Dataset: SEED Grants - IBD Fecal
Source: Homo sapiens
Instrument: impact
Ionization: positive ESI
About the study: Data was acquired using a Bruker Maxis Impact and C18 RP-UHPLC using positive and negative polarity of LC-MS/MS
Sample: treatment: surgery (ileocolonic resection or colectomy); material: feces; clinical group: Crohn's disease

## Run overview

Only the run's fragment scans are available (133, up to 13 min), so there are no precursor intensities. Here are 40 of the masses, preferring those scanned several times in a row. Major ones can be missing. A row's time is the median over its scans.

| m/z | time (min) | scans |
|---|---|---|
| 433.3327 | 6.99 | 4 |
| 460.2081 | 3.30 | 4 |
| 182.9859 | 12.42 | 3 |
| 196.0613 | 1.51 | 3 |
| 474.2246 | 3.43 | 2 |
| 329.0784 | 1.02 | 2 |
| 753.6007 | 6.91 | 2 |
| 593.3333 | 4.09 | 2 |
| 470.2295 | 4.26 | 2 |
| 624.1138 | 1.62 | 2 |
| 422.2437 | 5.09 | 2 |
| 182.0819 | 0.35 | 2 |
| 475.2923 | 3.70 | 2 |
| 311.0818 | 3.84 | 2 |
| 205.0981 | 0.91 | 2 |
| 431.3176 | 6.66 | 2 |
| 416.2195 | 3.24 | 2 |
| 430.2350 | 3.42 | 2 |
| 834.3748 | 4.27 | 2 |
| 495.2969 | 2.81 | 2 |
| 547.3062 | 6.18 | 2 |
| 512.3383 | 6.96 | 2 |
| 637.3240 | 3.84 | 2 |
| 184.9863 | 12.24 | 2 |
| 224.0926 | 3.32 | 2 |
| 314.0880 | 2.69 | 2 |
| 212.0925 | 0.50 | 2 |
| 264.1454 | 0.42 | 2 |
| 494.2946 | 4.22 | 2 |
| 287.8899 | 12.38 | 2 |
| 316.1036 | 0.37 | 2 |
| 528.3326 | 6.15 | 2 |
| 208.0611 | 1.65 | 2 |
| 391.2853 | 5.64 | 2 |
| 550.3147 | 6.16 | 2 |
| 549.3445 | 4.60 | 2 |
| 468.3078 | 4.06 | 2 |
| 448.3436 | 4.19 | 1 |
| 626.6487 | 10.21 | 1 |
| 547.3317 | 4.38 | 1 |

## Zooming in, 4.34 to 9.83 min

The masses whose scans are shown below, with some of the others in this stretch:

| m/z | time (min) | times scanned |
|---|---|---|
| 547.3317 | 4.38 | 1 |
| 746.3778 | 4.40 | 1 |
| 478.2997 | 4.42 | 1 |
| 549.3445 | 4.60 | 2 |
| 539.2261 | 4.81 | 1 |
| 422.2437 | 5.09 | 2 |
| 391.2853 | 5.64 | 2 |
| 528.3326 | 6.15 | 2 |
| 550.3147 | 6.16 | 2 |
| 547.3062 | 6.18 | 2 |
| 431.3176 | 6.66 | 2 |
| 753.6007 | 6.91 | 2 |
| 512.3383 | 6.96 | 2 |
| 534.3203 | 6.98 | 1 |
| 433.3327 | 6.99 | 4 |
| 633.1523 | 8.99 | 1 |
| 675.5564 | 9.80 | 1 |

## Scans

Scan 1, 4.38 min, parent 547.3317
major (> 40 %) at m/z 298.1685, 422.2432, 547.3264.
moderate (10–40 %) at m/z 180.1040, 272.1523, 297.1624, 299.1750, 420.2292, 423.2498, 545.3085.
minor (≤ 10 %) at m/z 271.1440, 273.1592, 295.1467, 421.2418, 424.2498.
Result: Ion formula probably C32H43N4O4+. This scan alone may not settle the call.
Fragment ions:
271.1440: C16H19N2O2+
273.1592: C16H21N2O2+
295.1467: C23H19+
297.1624: C23H21+
299.1750: C18H23N2O2+
423.2498: C27H35O4+
547.3264: precursor

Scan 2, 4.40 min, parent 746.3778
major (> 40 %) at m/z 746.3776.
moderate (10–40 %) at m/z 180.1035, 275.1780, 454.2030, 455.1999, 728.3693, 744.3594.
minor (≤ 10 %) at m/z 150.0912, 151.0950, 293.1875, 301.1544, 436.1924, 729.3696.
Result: Formula only (level 4): C43H50F3N3O5, [M+H]+.
Fragment ions:
180.1035: C7H15FNO3+
728.3693: C43H49F3N3O4+ (loss of H2O)
746.3776: precursor

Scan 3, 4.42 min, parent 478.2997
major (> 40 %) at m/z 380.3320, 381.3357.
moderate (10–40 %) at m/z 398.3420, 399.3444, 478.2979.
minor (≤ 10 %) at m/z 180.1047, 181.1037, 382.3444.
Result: Ion formula probably C27H44NO4S+. Likely class: Steroids and steroid derivatives.
Fragment ions:
380.3320: C27H42N+ (loss of H2O4S)
382.3444: C27H44N+ (loss of O4S)
398.3420: C27H44NO+ (loss of SO3)
478.2979: precursor

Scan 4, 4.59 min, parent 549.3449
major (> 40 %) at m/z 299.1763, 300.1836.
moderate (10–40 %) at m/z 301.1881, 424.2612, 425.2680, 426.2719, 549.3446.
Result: Ion C32H45N4O4+, likely [M+H]+ of C32H44N4O4; structure open. This scan alone may not settle the call.
Fragment ions:
425.2680: C27H37O4+
549.3446: precursor

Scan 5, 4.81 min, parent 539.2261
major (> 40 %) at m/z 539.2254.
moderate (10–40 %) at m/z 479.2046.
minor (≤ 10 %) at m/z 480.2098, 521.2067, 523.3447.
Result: Ion C28H36NaO9+, likely [M+Na]+ of C28H36O9; structure open. This scan alone may not settle the call.

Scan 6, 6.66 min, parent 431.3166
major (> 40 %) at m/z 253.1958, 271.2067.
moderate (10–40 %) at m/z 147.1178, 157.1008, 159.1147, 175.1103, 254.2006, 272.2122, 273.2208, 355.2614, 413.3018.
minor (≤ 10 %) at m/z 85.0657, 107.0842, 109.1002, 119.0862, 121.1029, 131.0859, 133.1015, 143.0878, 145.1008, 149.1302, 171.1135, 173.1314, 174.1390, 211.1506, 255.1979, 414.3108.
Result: Ion C27H43O4+, likely [M+H]+ of C27H42O4; structure open.
Fragment ions:
85.0657: C5H9O+
107.0842: C8H11+
109.1002: C8H13+
119.0862: C9H11+
131.0859: C10H11+
133.1015: C10H13+
145.1008: C11H13+
147.1178: C11H15+
157.1008: C12H13+
173.1314: C13H17+
175.1103: C12H15O+
253.1958: C19H25+
271.2067: C19H27O+
273.2208: C19H29O+
355.2614: C24H35O2+ (loss of C3H8O2)
413.3018: C27H41O3+ (loss of H2O)

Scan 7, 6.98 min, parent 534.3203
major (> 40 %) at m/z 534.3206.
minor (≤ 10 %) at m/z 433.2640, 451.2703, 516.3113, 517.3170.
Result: Ion C31H45NNaO5+, likely [M+Na]+ of C31H45NO5; structure open. This ion alone may not settle the call.
Fragment ions:
516.3113: C31H43NNaO4+ (loss of H2O)
534.3206: precursor

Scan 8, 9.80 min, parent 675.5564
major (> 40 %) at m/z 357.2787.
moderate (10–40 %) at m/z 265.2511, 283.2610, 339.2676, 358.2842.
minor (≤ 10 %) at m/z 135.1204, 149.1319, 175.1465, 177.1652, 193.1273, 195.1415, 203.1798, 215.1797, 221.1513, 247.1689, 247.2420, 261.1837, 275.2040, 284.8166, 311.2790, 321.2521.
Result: Composition C42H75O6+; not identified further.
Fragment ions:
149.1319: C11H17+
175.1465: C13H19+
203.1798: C15H23+
215.1797: C16H23+
221.1513: C14H21O2+
247.1689: C16H23O2+
247.2420: C18H31+
261.1837: C17H25O2+
265.2511: C18H33O+
283.2610: C18H35O2+
339.2676: C24H35O+
357.2787: C24H37O2+

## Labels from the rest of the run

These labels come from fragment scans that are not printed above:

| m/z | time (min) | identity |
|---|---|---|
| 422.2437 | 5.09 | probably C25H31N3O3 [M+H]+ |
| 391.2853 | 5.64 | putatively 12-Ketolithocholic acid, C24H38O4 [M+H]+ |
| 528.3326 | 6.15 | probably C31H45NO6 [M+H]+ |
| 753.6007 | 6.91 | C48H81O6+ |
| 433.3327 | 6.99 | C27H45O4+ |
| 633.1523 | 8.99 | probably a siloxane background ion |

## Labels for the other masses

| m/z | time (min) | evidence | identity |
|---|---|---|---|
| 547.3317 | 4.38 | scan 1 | tentatively C32H43N4O4+ |
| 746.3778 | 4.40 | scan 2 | probably C43H50F3N3O5 [M+H]+ |
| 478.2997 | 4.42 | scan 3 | tentatively C27H44NO4S+ |
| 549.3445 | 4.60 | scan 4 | probably C32H44N4O4 [M+H]+ |
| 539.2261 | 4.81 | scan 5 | probably C28H36O9 [M+Na]+ |
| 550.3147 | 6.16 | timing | probably [M+Na]+ of the molecule that gives 528.3326 (C31H45NO6) |
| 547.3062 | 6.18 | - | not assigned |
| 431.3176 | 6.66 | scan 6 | probably C27H42O4 [M+H]+ |
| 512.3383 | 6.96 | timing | probably [M+H]+ of the molecule that gives 534.3203 (C31H45NO5) |
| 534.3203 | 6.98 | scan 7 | probably C31H45NO5 [M+Na]+ |
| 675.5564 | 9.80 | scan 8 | C42H75O6+ |

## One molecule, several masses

- At 6.15 min, 2 masses probably come from one molecule, C31H45NO6: 528.3326 [M+H]+ and 550.3147 [M+Na]+.
- At 6.98 min, 2 masses probably come from one molecule, C31H45NO5: 534.3203 [M+Na]+ and 512.3383 [M+H]+.